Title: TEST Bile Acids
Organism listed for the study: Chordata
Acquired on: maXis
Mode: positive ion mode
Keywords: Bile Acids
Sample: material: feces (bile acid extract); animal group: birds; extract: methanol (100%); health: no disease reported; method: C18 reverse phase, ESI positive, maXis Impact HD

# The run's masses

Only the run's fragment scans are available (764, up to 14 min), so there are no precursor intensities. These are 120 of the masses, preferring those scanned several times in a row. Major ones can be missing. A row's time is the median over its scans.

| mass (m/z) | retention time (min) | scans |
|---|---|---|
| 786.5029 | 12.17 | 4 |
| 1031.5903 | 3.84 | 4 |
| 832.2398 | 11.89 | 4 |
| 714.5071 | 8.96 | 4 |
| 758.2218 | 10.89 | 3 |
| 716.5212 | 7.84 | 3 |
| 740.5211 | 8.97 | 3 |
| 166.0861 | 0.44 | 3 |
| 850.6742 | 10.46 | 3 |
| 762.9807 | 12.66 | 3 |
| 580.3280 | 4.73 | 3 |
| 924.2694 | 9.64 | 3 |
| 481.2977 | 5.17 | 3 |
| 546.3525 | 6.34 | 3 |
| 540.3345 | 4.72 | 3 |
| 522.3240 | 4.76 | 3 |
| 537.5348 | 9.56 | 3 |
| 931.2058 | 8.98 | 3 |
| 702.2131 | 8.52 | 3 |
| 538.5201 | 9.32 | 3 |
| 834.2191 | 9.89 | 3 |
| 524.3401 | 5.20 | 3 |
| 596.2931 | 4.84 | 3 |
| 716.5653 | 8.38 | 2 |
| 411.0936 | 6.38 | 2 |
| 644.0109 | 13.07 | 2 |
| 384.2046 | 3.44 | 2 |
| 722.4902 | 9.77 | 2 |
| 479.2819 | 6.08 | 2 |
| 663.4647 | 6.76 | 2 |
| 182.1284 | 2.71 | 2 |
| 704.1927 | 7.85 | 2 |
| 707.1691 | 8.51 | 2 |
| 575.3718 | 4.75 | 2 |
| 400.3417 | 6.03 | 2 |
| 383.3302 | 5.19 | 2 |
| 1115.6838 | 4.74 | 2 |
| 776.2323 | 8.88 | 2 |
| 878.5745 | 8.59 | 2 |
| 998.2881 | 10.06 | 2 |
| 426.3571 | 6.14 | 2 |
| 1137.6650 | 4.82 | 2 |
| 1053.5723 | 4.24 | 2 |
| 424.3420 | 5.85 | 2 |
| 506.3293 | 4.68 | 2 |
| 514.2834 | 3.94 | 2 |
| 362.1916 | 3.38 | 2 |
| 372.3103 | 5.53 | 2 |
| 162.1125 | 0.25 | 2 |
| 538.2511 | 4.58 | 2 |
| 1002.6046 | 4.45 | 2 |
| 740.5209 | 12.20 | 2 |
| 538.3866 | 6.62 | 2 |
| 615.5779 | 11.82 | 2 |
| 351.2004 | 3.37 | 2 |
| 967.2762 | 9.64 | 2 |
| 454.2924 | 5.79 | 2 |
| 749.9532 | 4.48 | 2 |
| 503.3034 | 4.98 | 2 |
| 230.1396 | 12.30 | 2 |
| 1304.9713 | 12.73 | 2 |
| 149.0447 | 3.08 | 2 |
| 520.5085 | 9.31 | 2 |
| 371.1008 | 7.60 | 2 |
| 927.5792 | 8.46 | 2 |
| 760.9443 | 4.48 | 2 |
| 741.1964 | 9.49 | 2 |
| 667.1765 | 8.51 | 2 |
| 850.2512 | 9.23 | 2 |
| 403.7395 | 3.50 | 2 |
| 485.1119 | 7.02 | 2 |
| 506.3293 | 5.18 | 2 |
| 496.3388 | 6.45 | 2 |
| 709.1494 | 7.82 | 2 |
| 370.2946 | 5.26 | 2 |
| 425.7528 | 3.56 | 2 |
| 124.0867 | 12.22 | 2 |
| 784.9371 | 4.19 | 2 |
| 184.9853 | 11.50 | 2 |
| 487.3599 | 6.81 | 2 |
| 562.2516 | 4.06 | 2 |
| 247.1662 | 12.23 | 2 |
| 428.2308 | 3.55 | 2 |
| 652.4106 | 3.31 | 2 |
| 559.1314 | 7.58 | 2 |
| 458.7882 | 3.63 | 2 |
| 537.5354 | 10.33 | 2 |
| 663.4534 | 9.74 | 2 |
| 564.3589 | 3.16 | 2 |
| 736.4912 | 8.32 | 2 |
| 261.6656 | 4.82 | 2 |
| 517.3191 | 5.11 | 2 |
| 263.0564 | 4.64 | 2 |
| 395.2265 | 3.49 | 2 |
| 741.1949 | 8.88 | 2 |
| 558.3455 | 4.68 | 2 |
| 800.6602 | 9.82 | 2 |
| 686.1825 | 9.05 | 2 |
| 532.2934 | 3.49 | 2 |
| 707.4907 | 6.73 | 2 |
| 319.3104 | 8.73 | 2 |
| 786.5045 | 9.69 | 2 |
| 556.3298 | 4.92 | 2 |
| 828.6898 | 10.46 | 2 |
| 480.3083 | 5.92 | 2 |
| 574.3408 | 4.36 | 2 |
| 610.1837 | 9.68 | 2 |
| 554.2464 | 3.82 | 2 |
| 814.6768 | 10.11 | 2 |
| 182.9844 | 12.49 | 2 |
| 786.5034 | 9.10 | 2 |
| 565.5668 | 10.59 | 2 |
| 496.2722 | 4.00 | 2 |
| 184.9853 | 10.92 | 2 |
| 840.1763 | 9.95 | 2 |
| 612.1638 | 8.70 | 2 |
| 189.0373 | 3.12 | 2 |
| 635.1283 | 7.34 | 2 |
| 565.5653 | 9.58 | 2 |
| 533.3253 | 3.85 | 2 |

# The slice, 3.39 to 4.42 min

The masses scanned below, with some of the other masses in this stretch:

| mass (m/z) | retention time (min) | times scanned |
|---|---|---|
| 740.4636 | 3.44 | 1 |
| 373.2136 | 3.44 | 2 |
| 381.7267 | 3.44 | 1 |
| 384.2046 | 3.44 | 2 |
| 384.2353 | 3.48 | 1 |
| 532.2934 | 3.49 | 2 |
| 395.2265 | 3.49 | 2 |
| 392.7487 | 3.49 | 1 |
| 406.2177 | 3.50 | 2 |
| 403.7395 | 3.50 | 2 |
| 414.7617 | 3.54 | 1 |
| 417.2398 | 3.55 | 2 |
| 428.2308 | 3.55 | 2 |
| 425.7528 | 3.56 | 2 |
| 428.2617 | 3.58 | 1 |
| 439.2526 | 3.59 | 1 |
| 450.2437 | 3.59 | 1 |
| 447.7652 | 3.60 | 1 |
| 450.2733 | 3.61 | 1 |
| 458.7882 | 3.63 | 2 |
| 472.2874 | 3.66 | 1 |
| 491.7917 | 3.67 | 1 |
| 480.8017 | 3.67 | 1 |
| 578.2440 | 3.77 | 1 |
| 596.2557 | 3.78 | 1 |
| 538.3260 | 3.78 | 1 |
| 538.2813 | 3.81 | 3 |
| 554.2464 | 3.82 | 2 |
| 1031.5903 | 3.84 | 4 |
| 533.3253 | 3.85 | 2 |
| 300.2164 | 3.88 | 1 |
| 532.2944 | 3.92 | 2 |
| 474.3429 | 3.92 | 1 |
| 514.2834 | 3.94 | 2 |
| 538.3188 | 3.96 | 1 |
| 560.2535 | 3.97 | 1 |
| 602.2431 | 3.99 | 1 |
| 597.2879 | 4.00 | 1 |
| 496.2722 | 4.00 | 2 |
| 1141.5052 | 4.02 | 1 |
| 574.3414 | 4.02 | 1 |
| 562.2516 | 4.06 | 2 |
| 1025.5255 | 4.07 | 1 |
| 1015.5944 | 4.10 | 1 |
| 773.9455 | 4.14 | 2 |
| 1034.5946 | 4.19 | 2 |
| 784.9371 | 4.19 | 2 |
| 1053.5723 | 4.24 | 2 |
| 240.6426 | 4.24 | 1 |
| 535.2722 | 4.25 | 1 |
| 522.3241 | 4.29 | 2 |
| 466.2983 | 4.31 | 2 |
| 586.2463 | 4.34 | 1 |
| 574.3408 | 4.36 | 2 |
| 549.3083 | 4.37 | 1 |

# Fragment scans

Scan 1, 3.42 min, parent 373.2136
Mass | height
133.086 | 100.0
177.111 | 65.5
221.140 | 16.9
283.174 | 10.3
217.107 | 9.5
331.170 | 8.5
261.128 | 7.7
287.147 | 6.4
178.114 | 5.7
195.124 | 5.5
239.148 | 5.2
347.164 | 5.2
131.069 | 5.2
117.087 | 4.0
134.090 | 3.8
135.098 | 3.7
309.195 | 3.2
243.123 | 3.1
Ranked ion formulas (unconfirmed): C19H34O5P+ 0.13. Low-mass fragments fit 133.086 C6H13O3+.

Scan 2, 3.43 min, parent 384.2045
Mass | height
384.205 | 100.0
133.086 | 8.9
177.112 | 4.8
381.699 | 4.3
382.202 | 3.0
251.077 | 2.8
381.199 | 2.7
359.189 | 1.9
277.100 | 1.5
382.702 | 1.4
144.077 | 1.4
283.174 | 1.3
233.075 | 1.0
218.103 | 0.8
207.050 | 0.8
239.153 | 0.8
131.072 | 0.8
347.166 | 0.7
Low-mass fragments fit 144.077 C5H10N3O2+, 133.086 C6H13O3+.

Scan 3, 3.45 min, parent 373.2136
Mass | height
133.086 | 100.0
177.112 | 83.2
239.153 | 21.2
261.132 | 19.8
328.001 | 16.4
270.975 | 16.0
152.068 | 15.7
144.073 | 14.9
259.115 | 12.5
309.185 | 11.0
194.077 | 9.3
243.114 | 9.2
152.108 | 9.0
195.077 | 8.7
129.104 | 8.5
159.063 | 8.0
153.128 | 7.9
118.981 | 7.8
Ranked ion formulas (unconfirmed): C19H34O5P+ 0.10. Low-mass fragments fit 133.086 C6H13O3+.

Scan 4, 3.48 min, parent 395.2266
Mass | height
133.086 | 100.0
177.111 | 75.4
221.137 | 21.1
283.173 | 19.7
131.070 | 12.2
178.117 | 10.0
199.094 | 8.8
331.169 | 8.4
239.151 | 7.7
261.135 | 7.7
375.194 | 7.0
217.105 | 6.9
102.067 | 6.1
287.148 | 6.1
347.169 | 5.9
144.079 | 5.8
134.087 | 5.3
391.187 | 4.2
Low-mass fragments fit 133.086 C6H13O3+, 131.070 C6H11O3+.

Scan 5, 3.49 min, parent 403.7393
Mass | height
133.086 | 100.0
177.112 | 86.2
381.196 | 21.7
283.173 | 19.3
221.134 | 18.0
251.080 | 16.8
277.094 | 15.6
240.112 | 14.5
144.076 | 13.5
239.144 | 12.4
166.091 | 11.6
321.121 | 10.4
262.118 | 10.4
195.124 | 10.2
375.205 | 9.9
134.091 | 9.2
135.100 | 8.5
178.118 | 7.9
Low-mass fragments fit 144.076 C5H10N3O2+, 133.086 C6H13O3+.

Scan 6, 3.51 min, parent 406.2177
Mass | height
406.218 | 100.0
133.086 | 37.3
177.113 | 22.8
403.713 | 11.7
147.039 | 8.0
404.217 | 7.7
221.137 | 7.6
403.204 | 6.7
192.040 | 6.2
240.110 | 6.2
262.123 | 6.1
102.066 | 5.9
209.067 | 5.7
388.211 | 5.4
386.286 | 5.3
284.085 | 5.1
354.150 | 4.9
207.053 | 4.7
Low-mass fragments fit 133.086 C6H13O3+, 102.066 C3H8N3O+.

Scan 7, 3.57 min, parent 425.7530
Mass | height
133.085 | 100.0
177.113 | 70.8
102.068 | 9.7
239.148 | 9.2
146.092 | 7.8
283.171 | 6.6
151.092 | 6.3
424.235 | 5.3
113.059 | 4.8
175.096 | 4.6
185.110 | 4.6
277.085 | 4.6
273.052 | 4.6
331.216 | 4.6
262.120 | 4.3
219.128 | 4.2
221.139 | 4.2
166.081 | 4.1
Low-mass fragments fit 146.092 C5H12N3O2+, 133.085 C6H13O3+.

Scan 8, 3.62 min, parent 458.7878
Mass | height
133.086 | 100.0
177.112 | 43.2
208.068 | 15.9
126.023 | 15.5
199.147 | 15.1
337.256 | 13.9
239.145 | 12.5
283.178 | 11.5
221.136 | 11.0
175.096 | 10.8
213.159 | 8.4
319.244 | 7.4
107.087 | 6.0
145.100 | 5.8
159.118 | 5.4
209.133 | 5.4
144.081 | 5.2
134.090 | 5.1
Low-mass fragments fit 144.081 C10H10N+, 133.086 C6H13O3+.

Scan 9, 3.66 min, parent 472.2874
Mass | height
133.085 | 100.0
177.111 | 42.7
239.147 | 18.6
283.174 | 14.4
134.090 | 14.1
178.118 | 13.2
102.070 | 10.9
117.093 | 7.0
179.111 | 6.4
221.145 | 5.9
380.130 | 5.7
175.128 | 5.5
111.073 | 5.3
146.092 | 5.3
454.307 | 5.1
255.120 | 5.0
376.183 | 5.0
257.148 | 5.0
Low-mass fragments fit 146.092 C5H12N3O2+, 133.085 C6H13O3+.

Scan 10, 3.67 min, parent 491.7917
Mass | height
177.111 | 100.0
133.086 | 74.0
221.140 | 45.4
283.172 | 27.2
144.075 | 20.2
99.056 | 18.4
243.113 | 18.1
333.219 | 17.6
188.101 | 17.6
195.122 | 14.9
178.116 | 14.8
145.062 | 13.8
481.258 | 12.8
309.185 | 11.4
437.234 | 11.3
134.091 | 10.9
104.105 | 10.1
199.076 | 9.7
Low-mass fragments fit 133.086 C6H13O3+, 99.056 C4H7N2O+.

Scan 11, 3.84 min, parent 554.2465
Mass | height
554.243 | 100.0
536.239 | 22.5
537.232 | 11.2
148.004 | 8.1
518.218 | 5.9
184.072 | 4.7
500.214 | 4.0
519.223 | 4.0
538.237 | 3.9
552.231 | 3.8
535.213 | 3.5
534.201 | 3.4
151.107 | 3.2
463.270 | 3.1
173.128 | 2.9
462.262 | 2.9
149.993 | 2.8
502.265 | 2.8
Mass differences fit 3 H2O to 500.214. Low-mass fragments fit 173.128 C8H17N2O2+, 151.107 C5H15N2O3+.

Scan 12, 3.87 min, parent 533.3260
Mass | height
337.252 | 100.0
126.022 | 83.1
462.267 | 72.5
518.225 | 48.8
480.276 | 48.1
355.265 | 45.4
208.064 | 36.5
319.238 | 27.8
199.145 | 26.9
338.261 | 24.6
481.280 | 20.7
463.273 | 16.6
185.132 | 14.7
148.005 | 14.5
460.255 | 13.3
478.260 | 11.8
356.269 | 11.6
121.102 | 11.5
Ion C26H49N2O7S+, likely [M+NH4]+ of C26H45NO7S; structure open. Likely class: Steroids and steroid derivatives.
Peaks: m/z 121.102 C9H13+; m/z 126.022 C2H8NO3S+; m/z 185.132 C14H17+; m/z 208.064 C7H14NO4S+; m/z 319.238 C19H31N2O2+; m/z 338.261 C24H34O+•; m/z 462.267 C26H40NO4S+; m/z 480.276 C26H42NO5S+

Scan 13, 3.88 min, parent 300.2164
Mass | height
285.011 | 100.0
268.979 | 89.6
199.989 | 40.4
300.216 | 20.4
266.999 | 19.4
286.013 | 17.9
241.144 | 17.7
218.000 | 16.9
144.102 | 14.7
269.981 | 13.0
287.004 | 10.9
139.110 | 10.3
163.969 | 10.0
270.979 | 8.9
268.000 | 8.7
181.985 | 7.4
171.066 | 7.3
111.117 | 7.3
Low-mass fragments fit 144.102 C7H14NO2+.

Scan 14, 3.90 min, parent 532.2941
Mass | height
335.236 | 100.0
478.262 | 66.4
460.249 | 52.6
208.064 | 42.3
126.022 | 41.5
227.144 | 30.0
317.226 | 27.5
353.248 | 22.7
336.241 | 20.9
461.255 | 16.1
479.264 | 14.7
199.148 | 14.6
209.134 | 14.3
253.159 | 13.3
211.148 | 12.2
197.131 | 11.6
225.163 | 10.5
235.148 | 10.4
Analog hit: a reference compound | CC(CCC(=O)NCCS(=O)(=O)O)C1CCC2C3C(O)CC4CC(=O)CCC4(C)C3CC(O)C12C | [M+H]+ | delta +18.0106 | +H2O. (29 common, 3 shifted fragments) Ion formula C26H46NO8S+. Suggests water added: a hydrated form, or a less dehydrated ion of the same compound. Treat the relationship as a lead only.
Peaks: m/z 126.022 C2H8NO3S+; m/z 199.148 C15H19+; m/z 208.064 C7H14NO4S+; m/z 211.148 C16H19+; m/z 225.163 C17H21+; m/z 235.148 C18H19+; m/z 253.159 C18H21O+; m/z 317.226 C24H29+; m/z 335.236 C24H31O+; m/z 353.248 C24H33O2+; m/z 460.249 C23H40O7S+•; m/z 478.262 C26H40NO5S+

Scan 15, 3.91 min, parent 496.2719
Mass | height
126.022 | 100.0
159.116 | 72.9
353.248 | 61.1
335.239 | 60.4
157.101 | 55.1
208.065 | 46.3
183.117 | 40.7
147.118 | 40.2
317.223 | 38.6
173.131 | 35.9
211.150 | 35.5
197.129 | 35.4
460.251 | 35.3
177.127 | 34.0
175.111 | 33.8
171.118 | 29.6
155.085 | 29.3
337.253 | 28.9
Ion formula C26H42NO6S+; adduct and structure open. Likely class: Steroids and steroid derivatives.
Peaks: m/z 126.022 C2H8NO3S+; m/z 155.085 C12H11+; m/z 157.101 C12H13+; m/z 159.116 C12H15+; m/z 173.131 C13H17+; m/z 175.111 C12H15O+; m/z 177.127 C12H17O+; m/z 183.117 C14H15+; m/z 460.251 C26H38NO4S+

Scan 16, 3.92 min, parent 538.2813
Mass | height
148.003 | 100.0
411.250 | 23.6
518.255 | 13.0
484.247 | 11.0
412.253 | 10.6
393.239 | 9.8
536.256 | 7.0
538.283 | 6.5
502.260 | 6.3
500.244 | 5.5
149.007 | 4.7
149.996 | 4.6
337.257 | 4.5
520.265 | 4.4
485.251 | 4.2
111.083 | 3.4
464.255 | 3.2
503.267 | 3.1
Appears at about the same time as scan 12, and the two masses fit one molecule, C26H45NO7S, as [M+NH4]+ there and [M+Na]+ here. So this ion is probably C26H45NNaO7S+.
Structure candidates for C26H45NO7S [M+Na]+, most likely first: 16% taurohyocholic acid, CC(CCC(=O)NCCS(=O)(=O)O)C1CCC2C3C(O)C(O)C4CC(O)CCC4(C)C3CCC12C; 12% Taurocholic acid, CC(CCC(=O)NCCS(=O)(=O)O)C1CCC2C3C(O)CC4CC(O)CCC4(C)C3CC(O)C12C; 4% CC(CCC(=O)NCCS(=O)(=O)O)C1CCC2C3CC(O)C4CC(O)CCC4(C)C3CC(O)C12C; 3% CC(CCC(=O)NCCS(=O)(=O)O)C1CCC2C3C(O)CC4CC(O)CCC4(C)C3C(O)CC12C; 65% other

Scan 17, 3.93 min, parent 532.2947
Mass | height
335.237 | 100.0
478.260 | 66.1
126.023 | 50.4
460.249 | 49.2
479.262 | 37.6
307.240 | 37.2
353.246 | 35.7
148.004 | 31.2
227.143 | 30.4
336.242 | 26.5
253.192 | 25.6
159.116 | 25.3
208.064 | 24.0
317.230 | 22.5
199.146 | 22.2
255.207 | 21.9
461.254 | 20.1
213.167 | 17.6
Ion C26H46NO8S+, likely [M+H]+ of C26H45NO8S; structure open. Likely class: Steroids and steroid derivatives.
Peaks: m/z 159.116 C12H15+; m/z 208.064 C7H14NO4S+; m/z 213.167 C13H25S+; m/z 227.143 C16H19O+; m/z 317.230 C21H33S+; m/z 335.237 C24H31O+; m/z 353.246 C24H33O2+; m/z 460.249 C23H40O7S+•; m/z 478.260 C26H40NO5S+
Structure candidates for C26H45NO8S [M+H]+, most likely first: 45% CC(CC(O)C(=O)NCCS(=O)(=O)O)C1CCC2C3C(O)CC4CC(O)CCC4(C)C3CC(O)C12C; 7% CC(CC(O)C(=O)NCCS(=O)(=O)O)C1CC(O)C2C3C(O)CC4CC(O)CCC4(C)C3CCC12C; 48% other

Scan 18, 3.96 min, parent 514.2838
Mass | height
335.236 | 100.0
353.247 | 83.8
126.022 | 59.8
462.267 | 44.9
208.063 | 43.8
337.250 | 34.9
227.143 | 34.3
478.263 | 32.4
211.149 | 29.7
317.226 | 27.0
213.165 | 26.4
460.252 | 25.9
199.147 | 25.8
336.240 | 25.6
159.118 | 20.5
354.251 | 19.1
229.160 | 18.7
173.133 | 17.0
Elutes with scan 17, and the two masses fit one molecule, C26H45NO8S, as [M+H]+ there and [M+H-H2O]+ here. Going by this scan only: Tentatively 7-oxo-taurodeoxycholate, CC(CCC(=O)NCCS(=O)(=O)O)C1CCC2C3C(=O)CC4CC(O)CCC4(C)C3CC(O)C12C (C26H43NO7S, [M+H]+).
Peaks: m/z 126.022 C2H8NO3S+; m/z 173.133 C13H17+; m/z 199.147 C15H19+; m/z 208.063 C7H14NO4S+; m/z 211.149 C16H19+; m/z 227.143 C16H19O+; m/z 317.226 C24H29+; m/z 335.236 C24H31O+; m/z 353.247 C24H33O2+; m/z 460.252 C26H38NO4S+
Structure candidates for C26H43NO7S [M+H]+, most likely first: 67% 7-oxo-taurodeoxycholate, CC(CCC(=O)NCCS(=O)(=O)O)C1CCC2C3C(=O)CC4CC(O)CCC4(C)C3CC(O)C12C; 33% other

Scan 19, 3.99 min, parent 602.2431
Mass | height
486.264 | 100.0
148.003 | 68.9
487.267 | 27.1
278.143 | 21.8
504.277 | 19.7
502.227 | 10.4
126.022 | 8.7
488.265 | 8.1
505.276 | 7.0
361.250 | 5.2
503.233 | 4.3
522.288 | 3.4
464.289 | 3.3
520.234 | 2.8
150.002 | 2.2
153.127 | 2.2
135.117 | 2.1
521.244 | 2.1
[M+Na]+ of C26H45NO9S2: taurodeoxycholic acid 3-sulfate, CC(CCC(=O)NCCS(=O)(=O)O)C1CCC2C3CCC4CC(OS(=O)(=O)O)CCC4(C)C3CC(O)C12C, or an isomer much like it.
Peaks: m/z 126.022 C2H8NO3S+; m/z 486.264 C25H42O7S+•; m/z 488.265 C22H43NNaO7S+; m/z 505.276 C26H42NaO8+
Structure candidates for C26H45NO9S2 [M+Na]+, most likely first: 35% taurodeoxycholic acid 3-sulfate, CC(CCC(=O)NCCS(=O)(=O)O)C1CCC2C3CCC4CC(OS(=O)(=O)O)CCC4(C)C3CC(O)C12C; 8% Taurochenodeoxycholic acid 3-sulfate, CC(CCC(=O)NCCS(=O)(=O)O)C1CCC2C3C(O)CC4CC(OS(=O)(=O)O)CCC4(C)C3CCC12C; 5% Taurochenodeoxycholic acid 7-sulfate, CC(CCC(=O)NCCS(=O)(=O)O)C1CCC2C3C(OS(=O)(=O)O)CC4CC(O)CCC4(C)C3CCC12C; 52% other

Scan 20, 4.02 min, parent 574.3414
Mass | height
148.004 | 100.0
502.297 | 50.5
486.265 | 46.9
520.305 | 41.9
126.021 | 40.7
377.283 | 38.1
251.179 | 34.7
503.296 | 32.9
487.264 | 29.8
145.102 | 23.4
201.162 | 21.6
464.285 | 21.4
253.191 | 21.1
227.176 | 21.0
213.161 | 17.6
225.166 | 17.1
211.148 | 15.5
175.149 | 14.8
Ion formula probably C29H52NO8S+.

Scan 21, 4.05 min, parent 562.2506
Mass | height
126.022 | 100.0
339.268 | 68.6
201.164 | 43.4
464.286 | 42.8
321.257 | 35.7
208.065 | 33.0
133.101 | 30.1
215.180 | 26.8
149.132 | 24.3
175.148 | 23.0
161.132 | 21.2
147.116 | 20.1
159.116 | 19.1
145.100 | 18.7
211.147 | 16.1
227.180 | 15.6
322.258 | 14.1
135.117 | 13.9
Ion formula C26H44NO8S2+; adduct and structure open.
Peaks: m/z 126.022 C2H8NO3S+; m/z 133.101 C10H13+; m/z 135.117 C10H15+; m/z 145.100 C11H13+; m/z 147.116 C11H15+; m/z 149.132 C11H17+; m/z 159.116 C12H15+; m/z 161.132 C12H17+; m/z 175.148 C13H19+; m/z 201.164 C15H21+; m/z 211.147 C16H19+; m/z 215.180 C16H23+; m/z 227.180 C17H23+; m/z 321.257 C24H33+; m/z 339.268 C24H35O+

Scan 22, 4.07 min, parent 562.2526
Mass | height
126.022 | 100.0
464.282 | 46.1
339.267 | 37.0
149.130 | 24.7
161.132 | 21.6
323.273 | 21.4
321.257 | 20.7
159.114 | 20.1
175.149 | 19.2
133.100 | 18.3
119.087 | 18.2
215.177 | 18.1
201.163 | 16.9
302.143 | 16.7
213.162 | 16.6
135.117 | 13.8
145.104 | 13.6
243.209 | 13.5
Low-mass fragments fit 161.132 C12H17+, 135.117 C10H15+.

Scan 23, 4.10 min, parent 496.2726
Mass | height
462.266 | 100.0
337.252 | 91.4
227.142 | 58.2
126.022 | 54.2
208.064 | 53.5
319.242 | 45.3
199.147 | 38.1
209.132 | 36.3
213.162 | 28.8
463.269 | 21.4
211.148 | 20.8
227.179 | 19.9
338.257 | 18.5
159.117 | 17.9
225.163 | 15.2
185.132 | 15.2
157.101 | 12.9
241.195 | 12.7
Appears at about the same time as scan 18, and the two masses fit one molecule, C26H43NO7S, as [M+H]+ there and [M+H-H2O]+ here. That would make the ion C26H42NO6S+.
Peaks: m/z 126.022 C2H8NO3S+; m/z 157.101 C12H13+; m/z 159.117 C12H15+; m/z 185.132 C14H17+; m/z 199.147 C15H19+; m/z 208.064 C7H14NO4S+; m/z 209.132 C16H17+; m/z 211.148 C16H19+; m/z 225.163 C17H21+; m/z 227.142 C16H19O+; m/z 227.179 C17H23+; m/z 241.195 C18H25+; m/z 319.242 C24H31+; m/z 337.252 C24H33O+

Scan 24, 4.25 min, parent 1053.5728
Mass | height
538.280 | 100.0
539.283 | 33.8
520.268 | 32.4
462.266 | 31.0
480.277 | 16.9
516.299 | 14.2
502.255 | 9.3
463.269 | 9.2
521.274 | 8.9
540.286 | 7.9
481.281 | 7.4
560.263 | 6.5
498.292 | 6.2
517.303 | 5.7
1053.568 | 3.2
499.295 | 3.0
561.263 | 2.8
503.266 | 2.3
Ion formula C52H90N2NaO14S2+; adduct and structure open. Some main peaks are unassigned, so the spectrum may be mixed.

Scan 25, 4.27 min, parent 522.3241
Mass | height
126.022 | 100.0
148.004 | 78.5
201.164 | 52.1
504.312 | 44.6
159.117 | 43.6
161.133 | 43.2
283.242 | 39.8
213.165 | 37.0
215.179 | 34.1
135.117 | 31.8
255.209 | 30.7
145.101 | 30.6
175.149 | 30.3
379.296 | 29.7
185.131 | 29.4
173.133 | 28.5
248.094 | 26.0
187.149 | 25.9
Ion formula probably C29H48NO5S+. Likely class: Steroids and steroid derivatives.
Peaks: m/z 126.022 C2H8NO3S+; m/z 135.117 C10H15+; m/z 145.101 C11H13+; m/z 159.117 C12H15+; m/z 161.133 C12H17+; m/z 173.133 C13H17+; m/z 201.164 C15H21+; m/z 215.179 C16H23+; m/z 248.094 C10H18NO4S+; m/z 283.242 C21H31+; m/z 504.312 C29H46NO4S+

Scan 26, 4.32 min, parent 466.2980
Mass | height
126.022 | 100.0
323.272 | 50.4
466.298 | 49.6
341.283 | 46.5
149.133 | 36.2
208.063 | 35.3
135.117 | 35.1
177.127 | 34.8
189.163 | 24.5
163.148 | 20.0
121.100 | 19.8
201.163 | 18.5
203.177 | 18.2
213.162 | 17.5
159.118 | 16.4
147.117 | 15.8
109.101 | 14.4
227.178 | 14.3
Putatively Taurolithocholic acid (C26H45NO5S, [M+H-H2O]+): CC(CCC(=O)NCCS(=O)(=O)O)C1CCC2C3CCC4CC(O)CCC4(C)C3CCC12C.
Peaks: m/z 109.101 C8H13+; m/z 126.022 C2H8NO3S+; m/z 135.117 C10H15+; m/z 147.117 C11H15+; m/z 149.133 C11H17+; m/z 163.148 C12H19+; m/z 177.127 C12H17O+; m/z 189.163 C14H21+; m/z 201.163 C15H21+; m/z 208.063 C7H14NO4S+ (piece *C(C)CCC(=O)NCCS(=O)(=O)O); m/z 323.272 C24H35+; m/z 341.283 C24H37O+; m/z 466.298 C26H44NO4S+ precursor

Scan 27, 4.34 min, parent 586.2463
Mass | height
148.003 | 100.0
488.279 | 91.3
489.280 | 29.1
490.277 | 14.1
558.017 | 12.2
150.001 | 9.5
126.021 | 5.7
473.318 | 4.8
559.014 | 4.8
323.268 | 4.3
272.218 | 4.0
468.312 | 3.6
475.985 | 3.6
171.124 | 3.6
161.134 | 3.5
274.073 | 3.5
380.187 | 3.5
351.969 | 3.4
Tentatively taurolithocholate sulfate, CC(CCC(=O)NCCS(=O)(=O)O)C1CCC2C3CCC4CC(OS(=O)(=O)O)CCC4(C)C3CCC12C (C26H45NO8S2, [M+Na]+).
Peaks: m/z 126.021 C2H8NO3S+; m/z 488.279 C26H43NNaO4S+; m/z 490.277 C25H41NNaO7+
Structure candidates for C26H45NO8S2 [M+Na]+, most likely first: 70% taurolithocholate sulfate, CC(CCC(=O)NCCS(=O)(=O)O)C1CCC2C3CCC4CC(OS(=O)(=O)O)CCC4(C)C3CCC12C; 30% other

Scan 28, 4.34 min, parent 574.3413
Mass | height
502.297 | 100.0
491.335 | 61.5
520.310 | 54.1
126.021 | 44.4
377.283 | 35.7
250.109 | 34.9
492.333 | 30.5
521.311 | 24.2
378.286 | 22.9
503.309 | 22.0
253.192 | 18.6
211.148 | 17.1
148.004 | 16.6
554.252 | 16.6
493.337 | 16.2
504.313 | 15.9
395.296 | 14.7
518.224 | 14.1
Ion C29H52NO8S+, likely [M+H]+ of C29H51NO8S; structure open.
Peaks: m/z 126.021 C2H8NO3S+; m/z 211.148 C16H19+; m/z 377.283 C27H37O+; m/z 395.296 C24H43O2S+; m/z 491.335 C29H47O6+; m/z 492.333 C25H50NO6S+; m/z 502.297 C29H44NO4S+; m/z 520.310 C29H46NO5S+

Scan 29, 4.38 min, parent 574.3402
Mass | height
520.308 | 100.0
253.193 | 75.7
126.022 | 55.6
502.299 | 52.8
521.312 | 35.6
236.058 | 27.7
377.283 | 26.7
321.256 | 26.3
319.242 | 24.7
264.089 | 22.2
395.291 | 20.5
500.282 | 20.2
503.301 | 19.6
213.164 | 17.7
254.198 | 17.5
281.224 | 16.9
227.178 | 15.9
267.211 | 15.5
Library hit: C12CC(O)C3(C)C(C(C)CCC(O)C(C)C(=O)NCCS(=O)(=O)O)CCC3C1C(O)CC1CC(O)CCC12C; C29H51NO8S; [M+H]+.
Peaks: m/z 126.022 C2H8NO3S+; m/z 213.164 C16H21+; m/z 236.058 C8H14NO5S+; m/z 264.089 C10H18NO5S+; m/z 267.211 C20H27+; m/z 377.283 C27H37O+; m/z 502.299 C29H44NO4S+; m/z 520.308 C29H46NO5S+

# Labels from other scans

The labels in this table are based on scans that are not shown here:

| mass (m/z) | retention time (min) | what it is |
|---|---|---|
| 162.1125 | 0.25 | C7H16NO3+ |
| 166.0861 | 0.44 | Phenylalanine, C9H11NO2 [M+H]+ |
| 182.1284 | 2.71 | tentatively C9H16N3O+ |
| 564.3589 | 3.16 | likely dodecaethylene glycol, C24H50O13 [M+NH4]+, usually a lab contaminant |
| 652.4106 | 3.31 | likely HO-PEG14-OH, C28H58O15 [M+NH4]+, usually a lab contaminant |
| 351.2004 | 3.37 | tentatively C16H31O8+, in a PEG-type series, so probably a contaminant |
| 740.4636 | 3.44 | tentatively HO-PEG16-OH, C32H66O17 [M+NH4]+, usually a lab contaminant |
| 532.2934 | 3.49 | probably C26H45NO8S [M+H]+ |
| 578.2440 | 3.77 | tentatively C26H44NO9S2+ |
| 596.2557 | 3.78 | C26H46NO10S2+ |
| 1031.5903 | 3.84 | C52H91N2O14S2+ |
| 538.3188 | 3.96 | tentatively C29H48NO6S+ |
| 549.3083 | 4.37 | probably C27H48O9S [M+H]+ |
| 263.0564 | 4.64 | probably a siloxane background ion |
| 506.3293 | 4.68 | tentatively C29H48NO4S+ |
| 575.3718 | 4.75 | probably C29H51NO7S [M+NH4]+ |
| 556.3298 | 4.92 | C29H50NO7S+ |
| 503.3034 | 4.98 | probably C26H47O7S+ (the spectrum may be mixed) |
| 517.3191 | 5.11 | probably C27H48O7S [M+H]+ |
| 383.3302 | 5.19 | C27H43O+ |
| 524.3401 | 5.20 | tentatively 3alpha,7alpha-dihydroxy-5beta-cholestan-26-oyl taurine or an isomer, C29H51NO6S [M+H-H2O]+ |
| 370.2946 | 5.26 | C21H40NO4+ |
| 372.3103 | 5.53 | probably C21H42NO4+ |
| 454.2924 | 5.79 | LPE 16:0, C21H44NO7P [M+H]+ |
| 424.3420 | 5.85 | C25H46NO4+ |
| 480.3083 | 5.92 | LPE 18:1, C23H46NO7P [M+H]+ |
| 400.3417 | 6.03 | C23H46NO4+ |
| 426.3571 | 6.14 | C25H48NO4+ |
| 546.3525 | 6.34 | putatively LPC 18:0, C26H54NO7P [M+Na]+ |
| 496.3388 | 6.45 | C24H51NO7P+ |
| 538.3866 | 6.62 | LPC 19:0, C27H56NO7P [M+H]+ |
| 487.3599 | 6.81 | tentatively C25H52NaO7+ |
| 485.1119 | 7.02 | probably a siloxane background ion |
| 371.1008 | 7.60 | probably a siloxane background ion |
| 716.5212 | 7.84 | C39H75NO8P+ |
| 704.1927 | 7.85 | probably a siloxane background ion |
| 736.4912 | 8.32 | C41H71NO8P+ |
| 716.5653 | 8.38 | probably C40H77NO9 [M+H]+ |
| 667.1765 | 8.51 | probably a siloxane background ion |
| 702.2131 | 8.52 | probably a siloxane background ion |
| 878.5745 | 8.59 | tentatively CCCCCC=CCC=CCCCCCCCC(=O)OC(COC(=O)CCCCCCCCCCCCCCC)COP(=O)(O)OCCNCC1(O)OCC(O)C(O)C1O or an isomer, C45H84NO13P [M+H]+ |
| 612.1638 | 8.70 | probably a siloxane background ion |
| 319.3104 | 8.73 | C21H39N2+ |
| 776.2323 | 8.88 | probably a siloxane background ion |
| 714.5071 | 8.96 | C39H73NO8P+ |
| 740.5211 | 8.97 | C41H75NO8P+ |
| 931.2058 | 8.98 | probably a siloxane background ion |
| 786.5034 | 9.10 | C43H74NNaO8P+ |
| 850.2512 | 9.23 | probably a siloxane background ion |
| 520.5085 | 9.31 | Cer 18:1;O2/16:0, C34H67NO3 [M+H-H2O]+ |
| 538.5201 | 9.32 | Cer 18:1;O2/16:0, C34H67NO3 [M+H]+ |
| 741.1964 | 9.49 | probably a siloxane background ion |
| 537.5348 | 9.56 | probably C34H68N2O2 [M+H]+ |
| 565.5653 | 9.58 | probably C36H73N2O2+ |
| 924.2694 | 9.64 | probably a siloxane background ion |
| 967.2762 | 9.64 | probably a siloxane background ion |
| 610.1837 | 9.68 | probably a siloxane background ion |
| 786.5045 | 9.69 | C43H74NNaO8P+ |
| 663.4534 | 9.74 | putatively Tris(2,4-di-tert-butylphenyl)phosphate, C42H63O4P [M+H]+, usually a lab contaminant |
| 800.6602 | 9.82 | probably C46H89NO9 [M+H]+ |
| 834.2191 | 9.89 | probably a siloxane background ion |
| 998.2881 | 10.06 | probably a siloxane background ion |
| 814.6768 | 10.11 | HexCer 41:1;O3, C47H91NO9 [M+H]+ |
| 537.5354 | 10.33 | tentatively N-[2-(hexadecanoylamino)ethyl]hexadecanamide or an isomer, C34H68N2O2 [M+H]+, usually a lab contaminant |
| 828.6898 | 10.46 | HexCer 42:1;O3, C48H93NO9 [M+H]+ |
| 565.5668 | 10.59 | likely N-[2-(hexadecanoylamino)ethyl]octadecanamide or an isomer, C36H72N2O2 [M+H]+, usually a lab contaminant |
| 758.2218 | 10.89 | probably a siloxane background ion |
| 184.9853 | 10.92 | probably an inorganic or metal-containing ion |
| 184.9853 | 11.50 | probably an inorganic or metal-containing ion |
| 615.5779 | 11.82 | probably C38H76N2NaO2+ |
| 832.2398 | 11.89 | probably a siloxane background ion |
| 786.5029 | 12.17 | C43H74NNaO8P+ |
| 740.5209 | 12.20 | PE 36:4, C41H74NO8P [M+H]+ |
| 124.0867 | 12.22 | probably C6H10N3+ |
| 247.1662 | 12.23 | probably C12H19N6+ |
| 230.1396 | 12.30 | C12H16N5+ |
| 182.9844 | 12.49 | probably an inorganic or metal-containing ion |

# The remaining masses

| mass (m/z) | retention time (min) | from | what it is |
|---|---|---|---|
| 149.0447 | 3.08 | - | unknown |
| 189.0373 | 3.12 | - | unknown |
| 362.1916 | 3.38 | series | probably an ethoxylated polymer, in a series with steps of C2H4O |
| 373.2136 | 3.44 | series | probably an ethoxylated polymer, in a series with steps of C2H4O |
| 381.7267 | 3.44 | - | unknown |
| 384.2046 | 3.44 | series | probably an ethoxylated polymer, in a series with steps of C2H4O |
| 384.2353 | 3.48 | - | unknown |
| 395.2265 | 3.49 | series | probably an ethoxylated polymer, in a series with steps of C2H4O |
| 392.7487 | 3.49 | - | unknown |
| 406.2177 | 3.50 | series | probably an ethoxylated polymer, in a series with steps of C2H4O |
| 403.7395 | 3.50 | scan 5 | unknown |
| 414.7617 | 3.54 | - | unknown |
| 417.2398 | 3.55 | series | probably an ethoxylated polymer, in a series with steps of C2H4O |
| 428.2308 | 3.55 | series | probably an ethoxylated polymer, in a series with steps of C2H4O |
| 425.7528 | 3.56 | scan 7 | unknown |
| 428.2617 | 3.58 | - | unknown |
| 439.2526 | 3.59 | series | probably an ethoxylated polymer, in a series with steps of C2H4O |
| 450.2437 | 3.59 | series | probably an ethoxylated polymer, in a series with steps of C2H4O |
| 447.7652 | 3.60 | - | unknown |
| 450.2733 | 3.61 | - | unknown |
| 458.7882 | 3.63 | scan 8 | unknown |
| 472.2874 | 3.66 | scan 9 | unknown |
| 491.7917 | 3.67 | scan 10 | unknown |
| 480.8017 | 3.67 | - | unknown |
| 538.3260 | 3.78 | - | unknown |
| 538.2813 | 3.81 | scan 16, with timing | probably [M+Na]+ of the molecule that gives 533.3253 (C26H45NO7S) |
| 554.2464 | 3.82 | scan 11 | unknown |
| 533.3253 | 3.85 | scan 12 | probably C26H45NO7S [M+NH4]+ |
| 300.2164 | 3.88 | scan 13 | unknown |
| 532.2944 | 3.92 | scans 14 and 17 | probably C26H45NO8S [M+H]+ |
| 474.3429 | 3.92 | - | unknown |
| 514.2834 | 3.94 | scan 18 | tentatively 7-oxo-taurodeoxycholate, C26H43NO7S [M+H]+ |
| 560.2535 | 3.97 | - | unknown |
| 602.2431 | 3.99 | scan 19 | taurodeoxycholic acid 3-sulfate or an isomer, C26H45NO9S2 [M+Na]+ |
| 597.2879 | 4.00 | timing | probably [M+NH4]+ of the molecule that gives 602.2431 (taurodeoxycholic acid 3-sulfate or an isomer) |
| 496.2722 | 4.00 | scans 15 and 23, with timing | probably [M+H-H2O]+ of the molecule that gives 514.2834 (tentatively 7-oxo-taurodeoxycholate) |
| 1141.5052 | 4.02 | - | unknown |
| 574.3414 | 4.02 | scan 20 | tentatively C29H52NO8S+ |
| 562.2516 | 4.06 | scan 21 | C26H44NO8S2+ |
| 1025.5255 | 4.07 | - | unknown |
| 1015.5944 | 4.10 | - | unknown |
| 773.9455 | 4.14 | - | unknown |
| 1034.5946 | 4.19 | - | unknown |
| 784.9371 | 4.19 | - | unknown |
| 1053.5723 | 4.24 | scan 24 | probably C52H90N2NaO14S2+ (the spectrum may be mixed) |
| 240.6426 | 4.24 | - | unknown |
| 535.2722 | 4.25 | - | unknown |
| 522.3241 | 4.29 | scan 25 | tentatively C29H48NO5S+ |
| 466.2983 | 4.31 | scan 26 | putatively Taurolithocholic acid, C26H45NO5S [M+H-H2O]+ |
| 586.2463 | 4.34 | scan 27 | tentatively taurolithocholate sulfate, C26H45NO8S2 [M+Na]+ |
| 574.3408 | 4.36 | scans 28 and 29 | putatively CC(CCC(O)C(C)C(=O)NCCS(=O)(=O)O)C1CCC2C3C(O)CC4CC(O)CCC4(C)C3CC(O)C12C, C29H51NO8S [M+H]+ |
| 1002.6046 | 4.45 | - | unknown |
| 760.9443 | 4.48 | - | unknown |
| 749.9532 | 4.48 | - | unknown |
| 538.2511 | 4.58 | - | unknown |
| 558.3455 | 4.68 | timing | probably [M+H]+ of the molecule that gives 575.3718 (C29H51NO7S) |
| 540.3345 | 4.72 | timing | probably [M+H-H2O]+ of the molecule that gives 575.3718 (C29H51NO7S) |
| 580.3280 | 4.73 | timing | probably [M+Na]+ of the molecule that gives 575.3718 (C29H51NO7S) |
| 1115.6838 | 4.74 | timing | probably [2M+H]+ of the molecule that gives 575.3718 (C29H51NO7S) |
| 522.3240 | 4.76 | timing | probably [M+H-2H2O]+ of the molecule that gives 575.3718 (C29H51NO7S) |
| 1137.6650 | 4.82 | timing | probably [2M+Na]+ of the molecule that gives 575.3718 (C29H51NO7S) |
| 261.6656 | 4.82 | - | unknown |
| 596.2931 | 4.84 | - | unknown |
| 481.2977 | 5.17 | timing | probably [M+H-2H2O]+ of the molecule that gives 517.3191 (C27H48O7S) |
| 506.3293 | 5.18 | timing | probably [M+H-2H2O]+ of the molecule that gives 524.3401 (C29H51NO6S) |
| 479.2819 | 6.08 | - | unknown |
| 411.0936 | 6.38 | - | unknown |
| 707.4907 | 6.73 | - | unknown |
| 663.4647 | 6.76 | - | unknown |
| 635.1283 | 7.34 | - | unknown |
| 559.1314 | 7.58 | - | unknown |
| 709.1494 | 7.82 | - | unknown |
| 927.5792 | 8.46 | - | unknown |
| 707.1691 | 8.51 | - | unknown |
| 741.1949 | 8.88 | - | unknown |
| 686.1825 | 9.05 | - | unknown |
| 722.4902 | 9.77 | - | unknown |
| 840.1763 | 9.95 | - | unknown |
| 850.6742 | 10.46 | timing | probably [M+Na]+ of the molecule that gives 828.6898 (HexCer 42:1;O3) |
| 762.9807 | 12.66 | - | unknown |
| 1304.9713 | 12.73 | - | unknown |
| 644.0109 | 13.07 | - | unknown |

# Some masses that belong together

- At 3.85 min, 2 masses probably come from one molecule, C26H45NO7S: 533.3253 [M+NH4]+ and 538.2813 [M+Na]+.
- At 3.94 min, 2 masses probably come from one molecule, tentatively 7-oxo-taurodeoxycholate (C26H43NO7S): 514.2834 [M+H]+ and 496.2722 [M+H-H2O]+.
- At 3.99 min, 2 masses probably come from one molecule, taurodeoxycholic acid 3-sulfate or an isomer (C26H45NO9S2): 602.2431 [M+Na]+ and 597.2879 [M+NH4]+.
- At 4.75 min, 7 masses probably come from one molecule, C29H51NO7S: 575.3718 [M+NH4]+, 558.3455 [M+H]+, 580.3280 [M+Na]+, 540.3345 [M+H-H2O]+, 522.3240 [M+H-2H2O]+, 1115.6838 [2M+H]+ and 1137.6650 [2M+Na]+.
- At 5.11 min, 2 masses probably come from one molecule, C27H48O7S: 517.3191 [M+H]+ and 481.2977 [M+H-2H2O]+.
- At 5.20 min, 2 masses probably come from one molecule, tentatively 3alpha,7alpha-dihydroxy-5beta-cholestan-26-oyl taurine or an isomer (C29H51NO6S): 524.3401 [M+H-H2O]+ and 506.3293 [M+H-2H2O]+.
- At 10.46 min, 2 masses probably come from one molecule, HexCer 42:1;O3 (C48H93NO9): 828.6898 [M+H]+ and 850.6742 [M+Na]+.